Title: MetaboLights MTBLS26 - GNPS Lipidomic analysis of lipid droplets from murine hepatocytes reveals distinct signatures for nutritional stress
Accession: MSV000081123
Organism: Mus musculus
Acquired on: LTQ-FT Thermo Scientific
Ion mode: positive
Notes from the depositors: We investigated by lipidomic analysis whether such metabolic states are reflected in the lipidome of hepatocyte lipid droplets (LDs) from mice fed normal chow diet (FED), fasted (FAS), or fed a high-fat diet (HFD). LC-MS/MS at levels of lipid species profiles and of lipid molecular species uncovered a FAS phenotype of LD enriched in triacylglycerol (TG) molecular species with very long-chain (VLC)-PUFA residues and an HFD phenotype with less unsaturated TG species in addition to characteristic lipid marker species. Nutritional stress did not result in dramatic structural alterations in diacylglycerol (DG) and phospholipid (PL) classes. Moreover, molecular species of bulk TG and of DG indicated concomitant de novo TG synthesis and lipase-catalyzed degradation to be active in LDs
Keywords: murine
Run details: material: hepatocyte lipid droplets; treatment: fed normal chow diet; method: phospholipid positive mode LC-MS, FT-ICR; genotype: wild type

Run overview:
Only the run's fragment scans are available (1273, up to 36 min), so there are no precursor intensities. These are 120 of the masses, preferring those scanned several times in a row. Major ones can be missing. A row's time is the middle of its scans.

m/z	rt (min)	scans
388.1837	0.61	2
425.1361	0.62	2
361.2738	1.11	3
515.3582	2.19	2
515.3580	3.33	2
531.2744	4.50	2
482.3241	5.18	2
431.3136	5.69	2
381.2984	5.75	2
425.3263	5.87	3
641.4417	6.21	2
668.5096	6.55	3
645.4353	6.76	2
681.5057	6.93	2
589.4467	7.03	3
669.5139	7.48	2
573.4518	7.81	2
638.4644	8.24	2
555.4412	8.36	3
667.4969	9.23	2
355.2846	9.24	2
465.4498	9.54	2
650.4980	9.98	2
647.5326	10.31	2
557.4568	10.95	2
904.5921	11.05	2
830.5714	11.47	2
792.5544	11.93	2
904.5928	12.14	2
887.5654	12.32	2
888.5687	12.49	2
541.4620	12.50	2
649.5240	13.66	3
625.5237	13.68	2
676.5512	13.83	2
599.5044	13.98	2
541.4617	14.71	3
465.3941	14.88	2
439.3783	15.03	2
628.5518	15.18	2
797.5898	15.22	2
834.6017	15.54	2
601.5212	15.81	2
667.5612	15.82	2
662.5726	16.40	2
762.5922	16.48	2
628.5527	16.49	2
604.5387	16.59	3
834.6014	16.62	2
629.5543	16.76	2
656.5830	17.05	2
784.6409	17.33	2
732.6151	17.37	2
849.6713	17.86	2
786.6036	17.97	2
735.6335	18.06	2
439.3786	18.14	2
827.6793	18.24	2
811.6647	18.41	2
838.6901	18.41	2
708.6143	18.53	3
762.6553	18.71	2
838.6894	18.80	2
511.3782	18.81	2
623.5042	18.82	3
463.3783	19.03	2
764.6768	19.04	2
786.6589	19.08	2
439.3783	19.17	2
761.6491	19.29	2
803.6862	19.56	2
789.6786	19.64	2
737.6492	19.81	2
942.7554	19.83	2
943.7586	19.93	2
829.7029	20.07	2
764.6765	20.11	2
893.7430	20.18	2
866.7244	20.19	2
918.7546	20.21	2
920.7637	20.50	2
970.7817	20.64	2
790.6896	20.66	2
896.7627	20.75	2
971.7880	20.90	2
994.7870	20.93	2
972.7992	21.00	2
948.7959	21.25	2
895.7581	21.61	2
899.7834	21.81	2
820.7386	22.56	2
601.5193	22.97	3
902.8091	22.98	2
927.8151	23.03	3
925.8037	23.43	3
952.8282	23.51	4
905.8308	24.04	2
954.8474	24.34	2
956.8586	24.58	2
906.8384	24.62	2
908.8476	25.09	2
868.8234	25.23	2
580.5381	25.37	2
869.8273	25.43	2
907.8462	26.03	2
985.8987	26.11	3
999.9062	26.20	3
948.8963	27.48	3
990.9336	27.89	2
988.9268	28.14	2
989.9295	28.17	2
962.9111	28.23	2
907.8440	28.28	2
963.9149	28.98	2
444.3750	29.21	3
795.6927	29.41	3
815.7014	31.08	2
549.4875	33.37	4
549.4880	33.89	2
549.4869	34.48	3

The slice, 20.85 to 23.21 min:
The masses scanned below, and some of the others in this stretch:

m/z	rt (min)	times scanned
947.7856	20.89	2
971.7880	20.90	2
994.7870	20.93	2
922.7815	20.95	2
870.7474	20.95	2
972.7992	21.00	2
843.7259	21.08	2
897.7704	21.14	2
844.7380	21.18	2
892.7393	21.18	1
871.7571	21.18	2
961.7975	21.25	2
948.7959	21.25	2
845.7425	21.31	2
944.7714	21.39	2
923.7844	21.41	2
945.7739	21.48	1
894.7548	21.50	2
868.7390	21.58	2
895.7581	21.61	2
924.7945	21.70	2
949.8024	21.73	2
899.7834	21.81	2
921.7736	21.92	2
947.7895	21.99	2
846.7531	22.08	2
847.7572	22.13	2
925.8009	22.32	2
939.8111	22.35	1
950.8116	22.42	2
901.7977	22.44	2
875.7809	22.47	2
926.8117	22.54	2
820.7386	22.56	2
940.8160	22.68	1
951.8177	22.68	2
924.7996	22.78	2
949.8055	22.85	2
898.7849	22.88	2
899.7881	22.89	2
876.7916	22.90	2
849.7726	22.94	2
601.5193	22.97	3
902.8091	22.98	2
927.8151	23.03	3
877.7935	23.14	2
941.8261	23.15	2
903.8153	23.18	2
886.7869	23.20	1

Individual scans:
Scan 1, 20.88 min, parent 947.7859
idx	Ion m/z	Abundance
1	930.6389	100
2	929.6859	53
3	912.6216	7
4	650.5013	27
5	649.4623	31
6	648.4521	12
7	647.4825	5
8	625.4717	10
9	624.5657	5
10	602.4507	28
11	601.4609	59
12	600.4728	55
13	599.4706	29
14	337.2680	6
Ion formula probably C61H104NO6+. The selected precursor is its M+1 isotope peak.

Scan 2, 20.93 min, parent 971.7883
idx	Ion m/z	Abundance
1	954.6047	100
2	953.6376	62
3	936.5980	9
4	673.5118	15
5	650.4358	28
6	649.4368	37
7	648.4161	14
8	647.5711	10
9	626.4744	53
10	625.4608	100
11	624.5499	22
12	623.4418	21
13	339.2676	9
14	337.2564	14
Ion formula probably C63H104NO6+. The selected precursor is its M+1 isotope peak.

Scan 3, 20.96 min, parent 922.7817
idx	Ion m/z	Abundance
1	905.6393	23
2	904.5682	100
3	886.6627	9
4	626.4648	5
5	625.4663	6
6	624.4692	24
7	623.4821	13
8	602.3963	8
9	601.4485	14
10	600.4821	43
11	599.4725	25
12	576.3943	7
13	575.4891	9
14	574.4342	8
Ion formula probably C59H102NO6+. The selected precursor is its M+2 isotope peak.

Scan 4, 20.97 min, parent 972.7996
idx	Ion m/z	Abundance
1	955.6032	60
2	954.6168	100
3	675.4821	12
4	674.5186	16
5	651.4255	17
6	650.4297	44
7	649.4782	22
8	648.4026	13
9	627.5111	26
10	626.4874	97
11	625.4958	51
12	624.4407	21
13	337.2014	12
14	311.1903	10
Ion formula probably C63H106NO6+.
Peak formulas, by exact mass:
- 337.2014 C19H29O5+
- 625.4958 C44H65O2+
- 626.4874 C43H64NO2+
- 627.5111 C44H67O2+
- 649.4782 C42H65O5+
- 674.5186 C44H68NO4+

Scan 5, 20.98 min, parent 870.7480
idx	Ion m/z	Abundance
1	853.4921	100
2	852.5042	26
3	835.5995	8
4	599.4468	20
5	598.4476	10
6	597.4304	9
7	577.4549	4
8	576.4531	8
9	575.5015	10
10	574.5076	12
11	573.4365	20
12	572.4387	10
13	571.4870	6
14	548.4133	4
Ion formula probably C55H100NO6+. A better scan would help confirm this. Some main peaks are unassigned, so the spectrum may be mixed.

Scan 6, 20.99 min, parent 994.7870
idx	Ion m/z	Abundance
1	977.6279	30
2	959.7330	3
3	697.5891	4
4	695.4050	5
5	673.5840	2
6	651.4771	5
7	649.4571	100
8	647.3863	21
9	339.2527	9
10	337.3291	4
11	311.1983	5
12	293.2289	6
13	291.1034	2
Ion formula probably C63H105NNaO6+. This ion alone may not settle the call.
Peak formulas, by exact mass:
- 293.2289 C22H29+
- 649.4571 C43H62NaO3+
- 651.4771 C43H64NaO3+

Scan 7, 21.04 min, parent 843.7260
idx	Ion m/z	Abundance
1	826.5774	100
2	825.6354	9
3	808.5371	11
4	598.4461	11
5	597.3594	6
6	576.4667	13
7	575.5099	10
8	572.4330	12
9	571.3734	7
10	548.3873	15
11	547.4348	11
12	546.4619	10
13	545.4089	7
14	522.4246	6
Ion formula probably C53H96NO6+. The selected precursor is its M+1 isotope peak.

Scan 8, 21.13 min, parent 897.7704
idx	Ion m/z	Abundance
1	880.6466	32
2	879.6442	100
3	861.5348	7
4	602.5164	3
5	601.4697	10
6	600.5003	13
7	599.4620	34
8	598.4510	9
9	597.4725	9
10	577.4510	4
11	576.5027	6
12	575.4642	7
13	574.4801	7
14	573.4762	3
Ion formula probably C57H102NO6+. The selected precursor is its M+1 isotope peak.

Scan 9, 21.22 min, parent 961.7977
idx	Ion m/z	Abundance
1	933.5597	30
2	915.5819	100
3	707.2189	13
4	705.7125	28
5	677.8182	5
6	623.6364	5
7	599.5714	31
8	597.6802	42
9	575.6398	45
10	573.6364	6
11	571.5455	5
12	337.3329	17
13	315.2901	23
Ion formula probably C61H105N2O6+. This ion alone may not settle the call.

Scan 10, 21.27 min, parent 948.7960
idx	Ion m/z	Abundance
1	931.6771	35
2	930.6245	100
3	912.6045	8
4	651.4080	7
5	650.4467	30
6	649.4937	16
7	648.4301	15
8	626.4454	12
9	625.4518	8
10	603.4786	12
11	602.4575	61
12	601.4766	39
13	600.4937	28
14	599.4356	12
Ion formula probably C61H106NO6+. A better scan would help confirm this. Some main peaks are unassigned, so the spectrum may be mixed.

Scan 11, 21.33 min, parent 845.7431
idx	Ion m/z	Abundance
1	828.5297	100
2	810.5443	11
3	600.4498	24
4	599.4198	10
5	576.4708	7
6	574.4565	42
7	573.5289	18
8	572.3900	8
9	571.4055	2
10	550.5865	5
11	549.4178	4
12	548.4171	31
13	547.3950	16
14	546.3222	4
Ion formula probably C53H98NO6+. The selected precursor is its M+1 isotope peak.

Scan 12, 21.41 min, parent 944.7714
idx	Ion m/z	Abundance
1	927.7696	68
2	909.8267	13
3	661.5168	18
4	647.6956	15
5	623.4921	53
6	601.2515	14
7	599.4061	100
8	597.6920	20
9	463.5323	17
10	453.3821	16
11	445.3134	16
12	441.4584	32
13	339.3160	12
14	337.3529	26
Ion formula probably C61H102NO6+.
Peak formulas, by exact mass:
- 445.3134 C31H41O2+
- 661.5168 C44H69O4+

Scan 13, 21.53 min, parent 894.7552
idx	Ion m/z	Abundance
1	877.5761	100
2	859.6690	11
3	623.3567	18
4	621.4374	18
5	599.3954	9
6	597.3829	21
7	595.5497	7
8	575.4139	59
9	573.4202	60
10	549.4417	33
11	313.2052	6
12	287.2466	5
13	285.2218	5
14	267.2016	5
Ion formula probably C57H100NO6+. Some main peaks are unassigned, so the spectrum may be mixed.

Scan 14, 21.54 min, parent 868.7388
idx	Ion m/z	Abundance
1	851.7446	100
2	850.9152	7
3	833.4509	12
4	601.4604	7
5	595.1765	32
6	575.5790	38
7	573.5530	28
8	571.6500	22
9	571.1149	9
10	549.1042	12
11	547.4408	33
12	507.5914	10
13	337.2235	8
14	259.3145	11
Ion formula probably C55H98NO6+.
Peak formulas, by exact mass:
- 507.5914 C36H75+
- 547.4408 C34H59O5+
- 575.5790 C39H75O2+

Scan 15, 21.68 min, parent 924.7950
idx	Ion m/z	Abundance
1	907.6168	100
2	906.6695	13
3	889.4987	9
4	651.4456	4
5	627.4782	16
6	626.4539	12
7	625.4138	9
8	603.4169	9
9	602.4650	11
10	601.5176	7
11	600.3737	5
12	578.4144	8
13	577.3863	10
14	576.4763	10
Ion formula probably C59H104NO6+. The selected precursor is its M+2 isotope peak.

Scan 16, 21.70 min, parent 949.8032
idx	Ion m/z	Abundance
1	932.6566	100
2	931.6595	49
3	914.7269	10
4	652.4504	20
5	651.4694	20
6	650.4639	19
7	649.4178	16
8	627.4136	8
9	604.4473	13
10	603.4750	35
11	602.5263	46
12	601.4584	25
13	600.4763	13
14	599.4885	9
Ion formula probably C61H106NO6+. The selected precursor is its M+1 isotope peak.

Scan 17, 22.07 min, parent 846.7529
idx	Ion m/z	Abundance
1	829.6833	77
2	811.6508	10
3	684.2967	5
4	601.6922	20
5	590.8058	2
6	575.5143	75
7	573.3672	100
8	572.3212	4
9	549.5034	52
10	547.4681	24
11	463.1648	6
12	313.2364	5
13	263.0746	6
Ion formula probably C53H100NO6+. Some main peaks are unassigned, so the spectrum may be mixed.

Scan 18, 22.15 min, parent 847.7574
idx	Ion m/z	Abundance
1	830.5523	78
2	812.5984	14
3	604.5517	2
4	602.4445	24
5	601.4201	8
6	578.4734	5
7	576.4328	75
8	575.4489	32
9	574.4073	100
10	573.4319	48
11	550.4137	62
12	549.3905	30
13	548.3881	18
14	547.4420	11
Ion formula probably C53H100NO6+. The selected precursor is its M+1 isotope peak.

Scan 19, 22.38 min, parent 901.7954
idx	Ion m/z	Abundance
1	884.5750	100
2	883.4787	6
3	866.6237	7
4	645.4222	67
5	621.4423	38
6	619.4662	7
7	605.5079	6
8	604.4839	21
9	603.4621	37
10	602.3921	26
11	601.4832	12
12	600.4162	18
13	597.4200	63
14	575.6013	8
Ion formula probably C57H106NO6+. The selected precursor is its M+1 isotope peak.

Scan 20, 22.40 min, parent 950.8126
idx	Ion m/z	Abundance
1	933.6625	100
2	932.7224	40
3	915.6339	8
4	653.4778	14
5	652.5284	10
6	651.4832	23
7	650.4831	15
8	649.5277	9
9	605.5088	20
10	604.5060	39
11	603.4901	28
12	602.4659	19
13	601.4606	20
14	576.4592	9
Ion formula probably C61H106NO6+. The selected precursor is its M+2 isotope peak.

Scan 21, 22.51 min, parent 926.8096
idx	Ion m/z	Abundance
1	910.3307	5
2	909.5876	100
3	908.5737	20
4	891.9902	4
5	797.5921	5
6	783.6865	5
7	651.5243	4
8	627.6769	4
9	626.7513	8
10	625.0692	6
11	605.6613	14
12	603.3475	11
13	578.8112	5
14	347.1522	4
Ion formula probably C59H108NO6+. A better scan would help confirm this. Some main peaks are unassigned, so the spectrum may be mixed.

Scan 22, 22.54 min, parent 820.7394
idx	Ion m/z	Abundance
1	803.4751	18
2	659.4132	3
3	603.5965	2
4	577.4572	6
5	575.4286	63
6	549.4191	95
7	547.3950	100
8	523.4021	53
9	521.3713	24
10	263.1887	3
Ion formula probably C51H98NO6+. A better scan would help confirm this. Some main peaks are unassigned, so the spectrum may be mixed.

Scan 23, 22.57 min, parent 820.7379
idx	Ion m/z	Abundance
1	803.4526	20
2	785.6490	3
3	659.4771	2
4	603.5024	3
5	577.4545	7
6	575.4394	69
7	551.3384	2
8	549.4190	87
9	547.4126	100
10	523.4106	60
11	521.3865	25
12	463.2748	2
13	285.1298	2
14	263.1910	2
Ion formula probably C51H98NO6+. A better scan would help confirm this. Some main peaks are unassigned, so the spectrum may be mixed.

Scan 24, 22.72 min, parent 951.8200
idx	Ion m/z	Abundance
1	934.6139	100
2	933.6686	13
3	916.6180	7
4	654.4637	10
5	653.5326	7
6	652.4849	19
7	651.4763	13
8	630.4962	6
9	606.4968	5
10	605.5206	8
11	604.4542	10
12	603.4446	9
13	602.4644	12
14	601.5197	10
Ion formula probably C61H108NO6+. The selected precursor is its M+1 isotope peak.

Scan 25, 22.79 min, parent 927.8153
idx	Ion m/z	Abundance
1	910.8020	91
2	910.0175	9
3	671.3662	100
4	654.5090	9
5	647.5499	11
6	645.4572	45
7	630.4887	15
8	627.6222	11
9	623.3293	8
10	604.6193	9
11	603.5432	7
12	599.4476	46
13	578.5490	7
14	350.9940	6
Ion formula probably C59H108NO6+. The selected precursor is its M+1 isotope peak.

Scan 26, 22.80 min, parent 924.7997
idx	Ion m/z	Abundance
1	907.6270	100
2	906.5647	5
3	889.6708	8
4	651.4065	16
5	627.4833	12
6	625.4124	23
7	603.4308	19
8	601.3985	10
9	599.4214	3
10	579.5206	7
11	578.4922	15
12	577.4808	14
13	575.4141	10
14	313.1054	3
Ion formula probably C59H106NO6+. Some main peaks are unassigned, so the spectrum may be mixed.

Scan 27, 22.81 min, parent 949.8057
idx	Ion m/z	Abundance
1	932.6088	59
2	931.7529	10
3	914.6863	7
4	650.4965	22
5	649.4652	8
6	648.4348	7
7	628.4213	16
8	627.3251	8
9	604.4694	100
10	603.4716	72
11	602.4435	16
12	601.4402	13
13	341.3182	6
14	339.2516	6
Ion formula probably C61H106NO6+. The selected precursor is its M+1 isotope peak.

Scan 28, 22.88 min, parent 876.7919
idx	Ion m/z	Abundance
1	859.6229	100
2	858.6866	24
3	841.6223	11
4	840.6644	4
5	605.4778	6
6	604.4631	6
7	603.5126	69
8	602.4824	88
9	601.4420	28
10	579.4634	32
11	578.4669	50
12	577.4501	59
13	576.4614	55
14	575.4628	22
Ion formula probably C55H104NO6+. The selected precursor is its M+2 isotope peak.

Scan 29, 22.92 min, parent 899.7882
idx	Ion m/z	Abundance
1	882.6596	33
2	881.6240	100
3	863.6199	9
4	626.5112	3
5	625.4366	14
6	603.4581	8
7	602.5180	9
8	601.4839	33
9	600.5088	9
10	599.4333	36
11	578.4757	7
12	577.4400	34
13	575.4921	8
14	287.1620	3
Ion formula probably C57H104NO6+. The selected precursor is its M+1 isotope peak.

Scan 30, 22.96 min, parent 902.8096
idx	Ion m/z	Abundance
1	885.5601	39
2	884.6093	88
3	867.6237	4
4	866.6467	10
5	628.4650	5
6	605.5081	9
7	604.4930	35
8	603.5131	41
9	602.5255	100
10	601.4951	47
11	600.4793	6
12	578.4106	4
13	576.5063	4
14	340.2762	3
Ion formula probably C57H108NO6+. A better scan would help confirm this. Some main peaks are unassigned, so the spectrum may be mixed.

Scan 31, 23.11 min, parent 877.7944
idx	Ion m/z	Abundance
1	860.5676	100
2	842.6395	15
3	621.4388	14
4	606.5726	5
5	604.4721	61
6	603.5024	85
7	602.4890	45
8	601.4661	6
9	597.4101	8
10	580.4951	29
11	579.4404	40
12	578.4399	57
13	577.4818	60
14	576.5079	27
Ion formula probably C54H105N2O6+. This ion alone may not settle the call. Some main peaks are unassigned, so the spectrum may be mixed.

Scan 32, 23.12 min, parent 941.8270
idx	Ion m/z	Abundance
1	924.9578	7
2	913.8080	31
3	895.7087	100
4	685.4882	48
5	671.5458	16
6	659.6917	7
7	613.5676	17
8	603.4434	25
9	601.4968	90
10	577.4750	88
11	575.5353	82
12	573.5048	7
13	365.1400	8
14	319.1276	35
Ion formula probably C59H109N2O6+. This ion alone may not settle the call.
Peak formulas, by exact mass:
- 319.1276 C16H19N2O5+
- 573.5048 C34H69O6+
- 601.4968 C37H65N2O4+
- 613.5676 C40H73N2O2+

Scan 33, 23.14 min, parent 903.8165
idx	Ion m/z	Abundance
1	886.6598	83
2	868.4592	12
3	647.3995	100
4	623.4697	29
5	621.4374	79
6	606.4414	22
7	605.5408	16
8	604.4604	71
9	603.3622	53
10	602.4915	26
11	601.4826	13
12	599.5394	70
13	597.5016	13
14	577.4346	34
Ion formula probably C57H108NO6+. The selected precursor is its M+1 isotope peak.

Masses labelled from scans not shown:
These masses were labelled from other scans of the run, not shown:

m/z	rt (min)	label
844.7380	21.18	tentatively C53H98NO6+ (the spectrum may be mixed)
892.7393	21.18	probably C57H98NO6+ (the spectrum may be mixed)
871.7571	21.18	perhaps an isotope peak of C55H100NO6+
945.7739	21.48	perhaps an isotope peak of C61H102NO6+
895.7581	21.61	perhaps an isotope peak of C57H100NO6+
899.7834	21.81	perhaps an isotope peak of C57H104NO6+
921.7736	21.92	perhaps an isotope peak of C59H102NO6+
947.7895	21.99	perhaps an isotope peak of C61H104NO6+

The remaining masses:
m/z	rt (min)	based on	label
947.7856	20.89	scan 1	perhaps an isotope peak of C61H104NO6+
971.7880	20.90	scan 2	perhaps an isotope peak of C63H104NO6+
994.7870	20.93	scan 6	tentatively C63H105NNaO6+
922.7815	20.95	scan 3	perhaps an isotope peak of C59H102NO6+
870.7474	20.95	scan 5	tentatively C55H100NO6+ (the spectrum may be mixed)
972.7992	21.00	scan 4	tentatively C63H106NO6+
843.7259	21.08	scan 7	perhaps an isotope peak of C53H96NO6+
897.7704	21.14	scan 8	perhaps an isotope peak of C57H102NO6+
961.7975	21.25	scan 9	tentatively C61H105N2O6+
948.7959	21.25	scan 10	tentatively C61H106NO6+ (the spectrum may be mixed)
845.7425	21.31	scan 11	perhaps an isotope peak of C53H98NO6+
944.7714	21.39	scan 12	tentatively C61H102NO6+
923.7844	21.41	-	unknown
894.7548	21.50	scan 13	tentatively C57H100NO6+ (the spectrum may be mixed)
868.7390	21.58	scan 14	tentatively C55H98NO6+
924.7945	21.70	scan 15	perhaps an isotope peak of C59H104NO6+
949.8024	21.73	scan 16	perhaps an isotope peak of C61H106NO6+
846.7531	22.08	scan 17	tentatively C53H100NO6+ (the spectrum may be mixed)
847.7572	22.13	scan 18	perhaps an isotope peak of C53H100NO6+
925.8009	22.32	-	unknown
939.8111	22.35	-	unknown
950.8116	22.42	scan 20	perhaps an isotope peak of C61H106NO6+
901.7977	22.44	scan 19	perhaps an isotope peak of C57H106NO6+
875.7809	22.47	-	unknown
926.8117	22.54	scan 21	tentatively C59H108NO6+ (the spectrum may be mixed)
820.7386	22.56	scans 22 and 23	tentatively C51H98NO6+ (the spectrum may be mixed)
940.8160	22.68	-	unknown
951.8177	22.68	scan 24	perhaps an isotope peak of C61H108NO6+
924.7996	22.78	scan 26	tentatively C59H106NO6+ (the spectrum may be mixed)
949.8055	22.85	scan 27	perhaps an isotope peak of C61H106NO6+
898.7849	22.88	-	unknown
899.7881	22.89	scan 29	perhaps an isotope peak of C57H104NO6+
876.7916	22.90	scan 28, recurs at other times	perhaps an isotope peak of C55H104NO6+ (perhaps background, or a peak's tail)
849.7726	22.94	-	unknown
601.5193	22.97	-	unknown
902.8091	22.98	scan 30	tentatively C57H108NO6+ (the spectrum may be mixed)
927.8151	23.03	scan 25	perhaps an isotope peak of C59H108NO6+
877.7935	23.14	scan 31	tentatively C54H105N2O6+ (the spectrum may be mixed)
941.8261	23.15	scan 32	tentatively C59H109N2O6+
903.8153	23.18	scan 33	perhaps an isotope peak of C57H108NO6+
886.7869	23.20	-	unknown